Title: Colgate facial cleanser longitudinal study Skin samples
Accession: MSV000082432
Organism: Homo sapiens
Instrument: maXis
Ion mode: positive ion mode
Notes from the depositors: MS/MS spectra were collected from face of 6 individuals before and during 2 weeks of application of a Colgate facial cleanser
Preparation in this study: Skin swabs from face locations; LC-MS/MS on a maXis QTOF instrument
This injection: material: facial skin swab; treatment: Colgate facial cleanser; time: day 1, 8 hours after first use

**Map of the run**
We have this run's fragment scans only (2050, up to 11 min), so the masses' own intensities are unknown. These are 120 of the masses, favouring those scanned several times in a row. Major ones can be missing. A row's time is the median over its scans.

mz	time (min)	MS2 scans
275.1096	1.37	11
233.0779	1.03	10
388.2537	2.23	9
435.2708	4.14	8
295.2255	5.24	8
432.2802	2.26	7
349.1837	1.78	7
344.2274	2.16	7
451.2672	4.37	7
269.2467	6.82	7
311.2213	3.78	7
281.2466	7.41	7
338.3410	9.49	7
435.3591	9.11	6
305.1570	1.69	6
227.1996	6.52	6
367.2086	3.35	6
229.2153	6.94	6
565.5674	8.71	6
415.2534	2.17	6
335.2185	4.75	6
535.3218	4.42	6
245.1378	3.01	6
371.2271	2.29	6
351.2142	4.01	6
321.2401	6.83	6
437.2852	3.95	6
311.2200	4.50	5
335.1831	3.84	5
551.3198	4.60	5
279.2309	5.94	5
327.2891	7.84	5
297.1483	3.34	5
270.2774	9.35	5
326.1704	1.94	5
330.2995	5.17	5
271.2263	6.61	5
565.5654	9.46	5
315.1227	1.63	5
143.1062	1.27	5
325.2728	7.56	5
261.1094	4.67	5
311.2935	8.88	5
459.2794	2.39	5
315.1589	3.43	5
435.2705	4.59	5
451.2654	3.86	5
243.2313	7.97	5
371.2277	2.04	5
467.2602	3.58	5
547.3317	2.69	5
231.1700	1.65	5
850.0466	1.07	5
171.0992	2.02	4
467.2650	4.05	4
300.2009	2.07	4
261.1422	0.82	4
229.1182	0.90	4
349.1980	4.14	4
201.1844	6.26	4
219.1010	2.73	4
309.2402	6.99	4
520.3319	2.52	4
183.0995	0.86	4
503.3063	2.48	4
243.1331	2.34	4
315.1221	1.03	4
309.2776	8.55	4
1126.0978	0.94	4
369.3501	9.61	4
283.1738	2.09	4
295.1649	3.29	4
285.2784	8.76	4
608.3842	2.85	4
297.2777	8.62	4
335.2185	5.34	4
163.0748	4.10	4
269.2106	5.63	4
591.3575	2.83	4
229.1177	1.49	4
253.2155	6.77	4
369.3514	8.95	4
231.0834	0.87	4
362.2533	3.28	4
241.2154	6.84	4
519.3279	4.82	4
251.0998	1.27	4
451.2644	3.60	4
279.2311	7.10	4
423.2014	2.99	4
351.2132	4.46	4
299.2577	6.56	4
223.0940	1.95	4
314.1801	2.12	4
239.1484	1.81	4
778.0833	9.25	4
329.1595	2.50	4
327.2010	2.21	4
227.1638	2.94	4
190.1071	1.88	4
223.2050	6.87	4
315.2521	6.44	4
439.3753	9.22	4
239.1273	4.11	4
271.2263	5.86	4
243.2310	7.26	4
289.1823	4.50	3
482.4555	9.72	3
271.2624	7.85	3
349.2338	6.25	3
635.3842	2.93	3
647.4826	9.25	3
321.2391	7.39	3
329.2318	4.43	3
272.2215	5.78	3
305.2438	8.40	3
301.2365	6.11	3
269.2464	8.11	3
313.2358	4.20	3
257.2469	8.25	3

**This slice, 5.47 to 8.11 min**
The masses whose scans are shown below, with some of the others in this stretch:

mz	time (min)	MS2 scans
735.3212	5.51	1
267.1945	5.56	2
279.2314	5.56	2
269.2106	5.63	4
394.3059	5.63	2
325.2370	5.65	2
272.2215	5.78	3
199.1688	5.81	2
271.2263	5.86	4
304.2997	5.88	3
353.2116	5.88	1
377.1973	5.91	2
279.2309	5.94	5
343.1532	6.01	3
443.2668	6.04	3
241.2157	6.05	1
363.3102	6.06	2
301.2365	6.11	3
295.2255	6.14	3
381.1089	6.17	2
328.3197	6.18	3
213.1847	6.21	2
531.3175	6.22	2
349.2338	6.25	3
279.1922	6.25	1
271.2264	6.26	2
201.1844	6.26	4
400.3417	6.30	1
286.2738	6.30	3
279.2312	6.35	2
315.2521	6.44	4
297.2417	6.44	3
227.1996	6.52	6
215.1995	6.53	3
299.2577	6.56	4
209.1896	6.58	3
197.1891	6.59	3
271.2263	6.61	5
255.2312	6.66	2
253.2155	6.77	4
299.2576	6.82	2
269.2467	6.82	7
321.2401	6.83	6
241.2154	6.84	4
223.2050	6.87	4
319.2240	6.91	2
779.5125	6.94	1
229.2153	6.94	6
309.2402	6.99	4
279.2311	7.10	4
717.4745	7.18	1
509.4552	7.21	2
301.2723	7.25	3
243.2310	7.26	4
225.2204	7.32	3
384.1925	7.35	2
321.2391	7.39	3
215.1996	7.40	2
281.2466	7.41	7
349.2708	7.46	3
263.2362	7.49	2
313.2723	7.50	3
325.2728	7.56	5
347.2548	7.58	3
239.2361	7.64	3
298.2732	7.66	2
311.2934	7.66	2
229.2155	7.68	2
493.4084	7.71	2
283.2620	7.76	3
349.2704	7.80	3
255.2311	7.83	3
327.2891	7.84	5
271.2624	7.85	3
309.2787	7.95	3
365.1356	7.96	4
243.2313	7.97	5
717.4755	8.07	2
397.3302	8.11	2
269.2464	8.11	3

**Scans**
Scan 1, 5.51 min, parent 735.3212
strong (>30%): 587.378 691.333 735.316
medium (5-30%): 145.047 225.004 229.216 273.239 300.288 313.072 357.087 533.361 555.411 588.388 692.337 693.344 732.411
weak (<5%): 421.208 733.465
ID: Best ion formula, uncertain: C35H52NaO15+. A better scan would help confirm this.

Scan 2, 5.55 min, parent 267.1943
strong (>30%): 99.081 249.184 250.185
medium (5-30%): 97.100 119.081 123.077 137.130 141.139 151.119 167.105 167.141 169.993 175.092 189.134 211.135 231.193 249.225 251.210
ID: Composition C16H27O3+; not identified further.
Assigned peaks:
  99.081 C6H11O+
  167.105 C10H15O2+
  249.184 C16H25O2+ (loss of H2O)

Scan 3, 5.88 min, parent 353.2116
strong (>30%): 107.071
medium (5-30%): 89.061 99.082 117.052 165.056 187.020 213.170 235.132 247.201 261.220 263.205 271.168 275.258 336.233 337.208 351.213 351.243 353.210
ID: Likely formula C18H34O3S ([M+Na]+, ion C18H34NaO3S+). This ion alone may not settle the call.
Assigned peaks:
  107.071 C4H11O3+
  247.201 C15H28NaO+
  261.220 C18H29O+
  353.210 precursor

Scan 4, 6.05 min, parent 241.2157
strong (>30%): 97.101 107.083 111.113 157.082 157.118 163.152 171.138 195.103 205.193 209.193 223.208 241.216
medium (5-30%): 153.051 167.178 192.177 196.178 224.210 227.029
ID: Composition C15H29O2+; not identified further. Some main peaks are unassigned, so the spectrum may be mixed.

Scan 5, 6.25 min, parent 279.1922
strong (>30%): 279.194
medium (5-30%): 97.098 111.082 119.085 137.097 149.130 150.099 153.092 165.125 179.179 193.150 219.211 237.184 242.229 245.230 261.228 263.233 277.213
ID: Composition C15H28NaO3+; not identified further. This ion alone may not settle the call.

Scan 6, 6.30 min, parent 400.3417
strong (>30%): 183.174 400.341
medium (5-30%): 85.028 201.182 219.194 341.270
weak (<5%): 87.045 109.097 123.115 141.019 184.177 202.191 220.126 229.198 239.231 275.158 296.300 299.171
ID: Composition C23H46NO4+; not identified further.
Assigned peaks:
  85.028 C4H5O2+
  183.174 C12H23O+
  219.194 C12H27O3+
  400.341 precursor

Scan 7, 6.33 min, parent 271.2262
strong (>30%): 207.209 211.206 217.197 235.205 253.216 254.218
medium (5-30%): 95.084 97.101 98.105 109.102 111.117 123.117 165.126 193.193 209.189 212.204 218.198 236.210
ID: Composition C16H31O3+; not identified further.
Candidates for C16H30O3 [M+H]+, with the chance of each:
  4-hydroxy-6-undecyltetrahydro-2h-pyran-2-one, CCCCCCCCCCCC1CC(O)CC(=O)O1: 0.23
  2-(5-decyloxolan-2-yl)acetic acid, CCCCCCCCCCC1CCC(CC(=O)O)O1: 0.04
  something else: 0.73
Assigned peaks:
  95.084 C7H11+
  97.101 C7H13+
  109.102 C8H13+
  111.117 C8H15+
  123.117 C9H15+
  193.193 C14H25+ (loss of C2H6O3)
  207.209 C15H27+ (loss of CH2O2 + H2O)
  209.189 C14H25O+ (loss of C2H6O2)
  211.206 C14H27O+ (loss of C2H4O2)
  235.205 C16H27O+ (loss of 2 H2O)
  253.216 C16H29O2+ (loss of H2O)

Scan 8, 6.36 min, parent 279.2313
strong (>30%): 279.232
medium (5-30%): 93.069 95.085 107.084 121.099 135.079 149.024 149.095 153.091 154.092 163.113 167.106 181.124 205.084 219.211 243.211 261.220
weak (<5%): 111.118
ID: Composition C18H31O2+; not identified further.
Assigned peaks:
  93.069 C7H9+
  95.085 C7H11+
  135.079 C9H11O+
  149.095 C10H13O+
  153.091 C9H13O2+
  167.106 C10H15O2+
  219.211 C16H27+ (loss of C2H4O2)
  261.220 C18H29O+ (loss of H2O)
  279.232 precursor

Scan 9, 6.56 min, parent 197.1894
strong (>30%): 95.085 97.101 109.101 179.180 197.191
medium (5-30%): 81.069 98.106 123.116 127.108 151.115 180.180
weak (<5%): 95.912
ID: Composition C13H25O+; not identified further.
Assigned peaks:
  81.069 C6H9+
  95.085 C7H11+
  97.101 C7H13+
  109.101 C8H13+ (loss of C5H12O)
  123.116 C9H15+ (loss of C4H10O)
  179.180 C13H23+ (loss of H2O)
  197.191 precursor

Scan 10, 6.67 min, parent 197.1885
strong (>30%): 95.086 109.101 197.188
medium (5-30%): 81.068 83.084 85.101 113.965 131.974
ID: Composition C13H25O+; not identified further.
Assigned peaks:
  85.101 C6H13+
  95.086 C7H11+
  109.101 C8H13+ (loss of C5H12O)
  197.188 precursor

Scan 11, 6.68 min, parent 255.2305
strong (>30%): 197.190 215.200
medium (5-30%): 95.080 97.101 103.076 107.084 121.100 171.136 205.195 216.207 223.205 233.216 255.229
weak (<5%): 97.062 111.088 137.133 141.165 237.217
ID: Composition C16H31O2+; not identified further.
Assigned peaks:
  97.101 C7H13+
  103.076 C5H11O2+
  121.100 C9H13+
  197.190 C13H25O+ (loss of C3H6O)
  205.195 C15H25+
  215.200 C13H27O2+ (loss of C3H4)
  223.205 C15H27O+ (loss of CH4O)
  255.229 precursor

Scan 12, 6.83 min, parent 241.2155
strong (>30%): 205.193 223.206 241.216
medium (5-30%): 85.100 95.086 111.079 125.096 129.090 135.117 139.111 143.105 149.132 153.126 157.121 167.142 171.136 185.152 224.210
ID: Likely formula C15H28O2 ([M+H]+, ion C15H29O2+).
Assigned peaks:
  95.086 C7H11+
  111.079 C7H11O+
  125.096 C8H13O+
  129.090 C7H13O2+
  139.111 C9H15O+
  153.126 C10H17O+ (loss of C5H12O)
  157.121 C9H17O2+ (loss of C6H12)
  167.142 C11H19O+ (loss of C4H10O)
  205.193 C15H25+ (loss of 2 H2O)
  223.206 C15H27O+ (loss of H2O)
  241.216 precursor

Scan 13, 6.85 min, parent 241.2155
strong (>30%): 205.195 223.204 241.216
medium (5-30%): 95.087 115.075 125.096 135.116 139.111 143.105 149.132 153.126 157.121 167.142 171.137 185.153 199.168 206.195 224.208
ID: Likely formula C15H28O2 ([M+H]+, ion C15H29O2+).
Assigned peaks:
  115.075 C6H11O2+
  125.096 C8H13O+
  139.111 C9H15O+
  153.126 C10H17O+ (loss of C5H12O)
  157.121 C9H17O2+ (loss of C6H12)
  167.142 C11H19O+ (loss of C4H10O)
  171.137 C10H19O2+ (loss of C5H10)
  185.153 C11H21O2+ (loss of C4H8)
  199.168 C12H23O2+ (loss of C3H6)
  205.195 C15H25+ (loss of 2 H2O)
  223.204 C15H27O+ (loss of H2O)
  241.216 precursor

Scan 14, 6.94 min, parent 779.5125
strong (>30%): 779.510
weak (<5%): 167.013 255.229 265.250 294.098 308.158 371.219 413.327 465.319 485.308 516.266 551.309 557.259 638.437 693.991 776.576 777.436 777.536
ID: Best ion formula, uncertain: C38H76NaO14+. This ion alone may not settle the call.

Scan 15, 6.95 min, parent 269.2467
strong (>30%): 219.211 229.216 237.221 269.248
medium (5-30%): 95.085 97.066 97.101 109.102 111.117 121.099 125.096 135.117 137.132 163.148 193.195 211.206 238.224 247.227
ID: Composition C17H33O2+; not identified further.
Assigned peaks:
  95.085 C7H11+
  97.101 C7H13+
  109.102 C8H13+
  111.117 C8H15+
  125.096 C8H13O+
  135.117 C10H15+
  137.132 C10H17+
  193.195 C14H25+ (loss of C3H8O2)
  211.206 C14H27O+ (loss of C3H6O)
  219.211 C16H27+
  229.216 C14H29O2+ (loss of C3H4)
  237.221 C16H29O+ (loss of CH4O)
  269.248 precursor

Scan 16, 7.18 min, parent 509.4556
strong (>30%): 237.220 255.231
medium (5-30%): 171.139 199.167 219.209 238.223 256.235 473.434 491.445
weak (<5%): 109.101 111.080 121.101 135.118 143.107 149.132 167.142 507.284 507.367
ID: Composition C32H61O4+; not identified further.
Assigned peaks:
  121.101 C9H13+
  167.142 C11H19O+
  219.209 C16H27+
  237.220 C16H29O+
  255.231 C16H31O2+
  473.434 C32H57O2+ (loss of 2 H2O)
  491.445 C32H59O3+ (loss of H2O)

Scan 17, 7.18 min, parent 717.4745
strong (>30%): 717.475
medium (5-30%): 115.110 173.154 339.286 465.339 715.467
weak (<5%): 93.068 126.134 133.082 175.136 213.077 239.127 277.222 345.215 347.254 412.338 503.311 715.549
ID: Small ions: 173.154 C10H21O2+.

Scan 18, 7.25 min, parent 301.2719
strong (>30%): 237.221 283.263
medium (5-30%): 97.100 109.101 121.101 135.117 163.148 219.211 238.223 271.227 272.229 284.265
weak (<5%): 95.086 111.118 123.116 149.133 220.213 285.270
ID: Likely formula C18H36O3 ([M+H]+, ion C18H37O3+). Likely class: Fatty Acyls.
Candidates for C18H36O3 [M+H]+, with the chance of each:
  ethyl 16-hydroxyhexadecanoate, CCOC(=O)CCCCCCCCCCCCCCCO: 0.06
  ethyl 3-hydroxyhexadecanoate, CCCCCCCCCCCCCC(O)CC(=O)OCC: 0.05
  something else: 0.89
Assigned peaks:
  95.086 C7H11+
  97.100 C7H13+
  109.101 C8H13+
  121.101 C9H13+
  135.117 C10H15+
  163.148 C12H19+
  219.211 C16H27+
  237.221 C16H29O+
  271.227 C16H31O3+ (loss of C2H6)
  283.263 C18H35O2+ (loss of H2O)

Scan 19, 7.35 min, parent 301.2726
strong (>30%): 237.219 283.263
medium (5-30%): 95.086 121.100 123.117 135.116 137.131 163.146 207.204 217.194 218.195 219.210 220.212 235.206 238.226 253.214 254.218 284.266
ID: Likely formula C18H36O3 ([M+H]+, ion C18H37O3+).
Candidates for C18H36O3 [M+H]+, with the chance of each:
  ethyl 16-hydroxyhexadecanoate, CCOC(=O)CCCCCCCCCCCCCCCO: 0.06
  ethyl 3-hydroxyhexadecanoate, CCCCCCCCCCCCCC(O)CC(=O)OCC: 0.05
  something else: 0.89
Assigned peaks:
  95.086 C7H11+
  123.117 C9H15+
  135.116 C10H15+
  217.194 C16H25+
  219.210 C16H27+
  235.206 C16H27O+
  237.219 C16H29O+
  283.263 C18H35O2+ (loss of H2O)

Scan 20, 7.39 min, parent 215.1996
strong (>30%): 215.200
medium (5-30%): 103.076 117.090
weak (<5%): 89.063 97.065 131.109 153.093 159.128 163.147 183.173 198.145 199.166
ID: [M+H]+ of C13H26O2; a weak lead is Methyl laurate, CCCCCCCCCCCC(=O)OC or something close to it.
Assigned peaks:
  97.065 C6H9O+
  103.076 C5H11O2+
  163.147 C12H19+
  183.173 C12H23O+ (loss of CH4O)
  215.200 precursor

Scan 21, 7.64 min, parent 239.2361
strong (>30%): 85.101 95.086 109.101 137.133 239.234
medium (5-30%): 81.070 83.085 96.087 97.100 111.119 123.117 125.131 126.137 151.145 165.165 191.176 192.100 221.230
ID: Composition C16H31O+; not identified further.
Assigned peaks:
  81.070 C6H9+
  83.085 C6H11+
  85.101 C6H13+
  95.086 C7H11+
  97.100 C7H13+
  109.101 C8H13+
  123.117 C9H15+
  125.131 C9H17+
  239.234 precursor

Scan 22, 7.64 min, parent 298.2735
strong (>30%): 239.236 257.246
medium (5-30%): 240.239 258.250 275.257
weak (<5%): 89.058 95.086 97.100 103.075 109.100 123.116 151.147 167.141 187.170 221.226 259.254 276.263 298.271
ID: Composition C18H36NO2+; not identified further.
Assigned peaks:
  95.086 C7H11+
  239.236 C16H31O+ (loss of C2H5NO)
  257.246 C16H33O2+ (loss of C2H3N)
  298.271 precursor

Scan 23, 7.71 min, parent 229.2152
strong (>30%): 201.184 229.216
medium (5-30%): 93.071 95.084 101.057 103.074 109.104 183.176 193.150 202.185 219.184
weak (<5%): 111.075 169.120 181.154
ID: Likely formula C14H28O2 ([M+H]+, ion C14H29O2+). Likely class: Fatty Acyls.
Candidates for C14H28O2 [M+H]+, with the chance of each:
  Ethyl dodecanoate, CCCCCCCCCCCC(=O)OCC: 0.38
  something else: 0.62
Assigned peaks:
  103.074 C5H11O2+
  201.184 C12H25O2+ (loss of C2H4)
  229.216 precursor

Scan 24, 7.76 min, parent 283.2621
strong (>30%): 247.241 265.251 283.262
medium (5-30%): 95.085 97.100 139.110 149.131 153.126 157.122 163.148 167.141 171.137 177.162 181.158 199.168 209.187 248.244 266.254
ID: Composition C18H35O2+; not identified further.
Assigned peaks:
  95.085 C7H11+
  97.100 C7H13+
  153.126 C10H17O+
  157.122 C9H17O2+
  171.137 C10H19O2+
  181.158 C12H21O+
  199.168 C12H23O2+ (loss of C6H12)
  247.241 C18H31+ (loss of 2 H2O)
  265.251 C18H33O+ (loss of H2O)
  283.262 precursor

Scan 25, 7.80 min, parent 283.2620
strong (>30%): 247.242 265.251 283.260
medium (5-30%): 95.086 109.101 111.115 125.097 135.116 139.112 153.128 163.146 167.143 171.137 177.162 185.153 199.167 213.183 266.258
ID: Composition C18H35O2+; not identified further.
Assigned peaks:
  95.086 C7H11+
  109.101 C8H13+
  135.116 C10H15+
  139.112 C9H15O+
  153.128 C10H17O+
  167.143 C11H19O+
  171.137 C10H19O2+
  185.153 C11H21O2+ (loss of C7H14)
  247.242 C18H31+ (loss of 2 H2O)
  265.251 C18H33O+ (loss of H2O)
  283.260 precursor

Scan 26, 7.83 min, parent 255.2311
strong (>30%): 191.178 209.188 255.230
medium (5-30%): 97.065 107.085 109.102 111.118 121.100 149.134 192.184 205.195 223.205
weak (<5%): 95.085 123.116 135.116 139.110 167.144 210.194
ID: Composition C16H31O2+; not identified further. Likely class: Fatty Acyls.
Assigned peaks:
  95.085 C7H11+
  97.065 C6H9O+
  107.085 C8H11+
  121.100 C9H13+
  123.116 C9H15+
  135.116 C10H15+
  191.178 C14H23+
  205.195 C15H25+
  209.188 C14H25O+ (loss of C2H6O)
  223.205 C15H27O+ (loss of CH4O)
  255.230 precursor

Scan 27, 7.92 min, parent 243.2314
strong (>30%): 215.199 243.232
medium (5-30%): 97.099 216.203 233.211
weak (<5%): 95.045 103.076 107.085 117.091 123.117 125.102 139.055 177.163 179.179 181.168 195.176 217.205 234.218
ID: Likely formula C15H30O2 ([M+H]+, ion C15H31O2+).
Candidates for C15H30O2 [M+H]+, with the chance of each:
  Ethyl tridecanoate, CCCCCCCCCCCCC(=O)OCC: 0.36
  something else: 0.64
Assigned peaks:
  123.117 C9H15+
  215.199 C13H27O2+ (loss of C2H4)
  243.232 precursor

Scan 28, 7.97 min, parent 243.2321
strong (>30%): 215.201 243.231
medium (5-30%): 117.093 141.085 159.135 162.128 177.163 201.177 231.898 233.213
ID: Best ion formula, uncertain: C15H31O2+. A better scan would help confirm this.

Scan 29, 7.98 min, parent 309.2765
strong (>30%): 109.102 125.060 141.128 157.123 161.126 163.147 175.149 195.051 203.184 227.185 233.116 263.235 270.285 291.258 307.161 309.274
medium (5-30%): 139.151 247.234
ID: Losses from the precursor: C2H6O to 263.235. Small ions: 163.147 C12H19+.

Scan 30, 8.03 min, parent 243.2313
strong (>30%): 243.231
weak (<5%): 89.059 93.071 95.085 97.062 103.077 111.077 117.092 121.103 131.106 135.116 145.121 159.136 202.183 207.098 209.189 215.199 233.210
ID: Likely formula C15H30O2 ([M+H]+, ion C15H31O2+).

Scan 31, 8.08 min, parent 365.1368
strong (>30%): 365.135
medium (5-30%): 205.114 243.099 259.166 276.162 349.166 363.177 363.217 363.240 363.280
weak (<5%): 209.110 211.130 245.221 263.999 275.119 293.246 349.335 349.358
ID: Best ion formula, uncertain: C20H22NaO5+. A better scan would help confirm this.

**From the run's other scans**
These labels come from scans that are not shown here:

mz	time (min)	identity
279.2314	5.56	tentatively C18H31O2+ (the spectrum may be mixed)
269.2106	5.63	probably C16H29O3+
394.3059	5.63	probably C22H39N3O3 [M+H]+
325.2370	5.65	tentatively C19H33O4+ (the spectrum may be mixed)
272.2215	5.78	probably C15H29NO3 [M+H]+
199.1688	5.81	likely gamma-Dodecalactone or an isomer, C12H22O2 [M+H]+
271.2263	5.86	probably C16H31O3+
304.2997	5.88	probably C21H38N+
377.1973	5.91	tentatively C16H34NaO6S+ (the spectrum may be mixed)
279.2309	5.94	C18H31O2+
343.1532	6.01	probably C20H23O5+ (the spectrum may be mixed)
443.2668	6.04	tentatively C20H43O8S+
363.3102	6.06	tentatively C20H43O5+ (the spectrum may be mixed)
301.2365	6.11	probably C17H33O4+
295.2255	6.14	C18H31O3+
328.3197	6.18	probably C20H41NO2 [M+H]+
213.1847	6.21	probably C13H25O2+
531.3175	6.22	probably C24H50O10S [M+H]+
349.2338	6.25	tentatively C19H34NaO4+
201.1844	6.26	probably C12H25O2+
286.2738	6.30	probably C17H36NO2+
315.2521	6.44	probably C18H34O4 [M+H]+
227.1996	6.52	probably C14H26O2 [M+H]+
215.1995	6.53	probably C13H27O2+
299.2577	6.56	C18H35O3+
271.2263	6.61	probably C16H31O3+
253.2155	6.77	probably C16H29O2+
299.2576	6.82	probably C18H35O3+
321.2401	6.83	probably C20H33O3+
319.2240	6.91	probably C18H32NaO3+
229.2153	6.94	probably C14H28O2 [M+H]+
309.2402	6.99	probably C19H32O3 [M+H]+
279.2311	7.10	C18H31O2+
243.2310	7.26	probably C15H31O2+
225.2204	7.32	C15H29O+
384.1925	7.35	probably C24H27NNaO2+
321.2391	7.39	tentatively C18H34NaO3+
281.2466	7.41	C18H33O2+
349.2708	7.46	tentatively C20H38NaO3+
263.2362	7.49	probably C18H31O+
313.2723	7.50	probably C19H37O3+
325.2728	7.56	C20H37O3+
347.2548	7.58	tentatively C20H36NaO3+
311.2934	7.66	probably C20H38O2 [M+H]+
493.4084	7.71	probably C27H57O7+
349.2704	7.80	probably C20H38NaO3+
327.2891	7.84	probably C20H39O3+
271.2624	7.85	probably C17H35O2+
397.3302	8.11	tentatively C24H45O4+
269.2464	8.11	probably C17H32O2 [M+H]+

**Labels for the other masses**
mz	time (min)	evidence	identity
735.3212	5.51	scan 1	tentatively C35H52NaO15+
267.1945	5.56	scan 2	C16H27O3+
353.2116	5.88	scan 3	probably C18H34O3S [M+Na]+
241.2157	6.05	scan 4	probably C15H29O2+ (the spectrum may be mixed)
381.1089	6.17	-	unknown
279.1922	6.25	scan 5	probably C15H28NaO3+
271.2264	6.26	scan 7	C16H31O3+
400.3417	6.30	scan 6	C23H46NO4+
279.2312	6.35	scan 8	C18H31O2+
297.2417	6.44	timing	probably [M+H-H2O]+ of the molecule that gives 315.2521 (C18H34O4)
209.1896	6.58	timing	probably [M+H-H2O]+ of the molecule that gives 227.1996 (C14H26O2)
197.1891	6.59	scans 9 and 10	C13H25O+
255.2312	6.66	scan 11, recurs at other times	C16H31O2+ (perhaps background, or a peak's tail)
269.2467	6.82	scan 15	C17H33O2+
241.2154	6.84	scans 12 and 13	probably C15H28O2 [M+H]+
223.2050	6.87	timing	probably [M+H-H2O]+ of the molecule that gives 241.2154 (C15H28O2)
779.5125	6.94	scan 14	tentatively C38H76NaO14+
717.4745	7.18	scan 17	unknown
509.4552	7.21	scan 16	C32H61O4+
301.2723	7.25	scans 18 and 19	probably C18H36O3 [M+H]+
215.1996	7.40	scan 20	tentatively Methyl laurate or an isomer, C13H26O2 [M+H]+
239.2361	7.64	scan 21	C16H31O+
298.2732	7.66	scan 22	C18H36NO2+
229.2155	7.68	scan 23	probably C14H28O2 [M+H]+
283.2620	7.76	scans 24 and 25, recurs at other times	C18H35O2+ (perhaps background, or a peak's tail)
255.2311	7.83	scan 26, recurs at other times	C16H31O2+ (perhaps background, or a peak's tail)
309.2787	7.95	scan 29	unknown
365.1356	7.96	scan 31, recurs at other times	tentatively C20H22NaO5+ (perhaps background, or a peak's tail)
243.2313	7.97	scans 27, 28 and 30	probably C15H30O2 [M+H]+
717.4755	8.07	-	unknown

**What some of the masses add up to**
- At 6.44 min, 2 masses probably come from one molecule, C18H34O4: 315.2521 [M+H]+ and 297.2417 [M+H-H2O]+.
- At 6.52 min, 2 masses probably come from one molecule, C14H26O2: 227.1996 [M+H]+ and 209.1896 [M+H-H2O]+.
- At 6.84 min, 2 masses probably come from one molecule, C15H28O2: 241.2154 [M+H]+ and 223.2050 [M+H-H2O]+.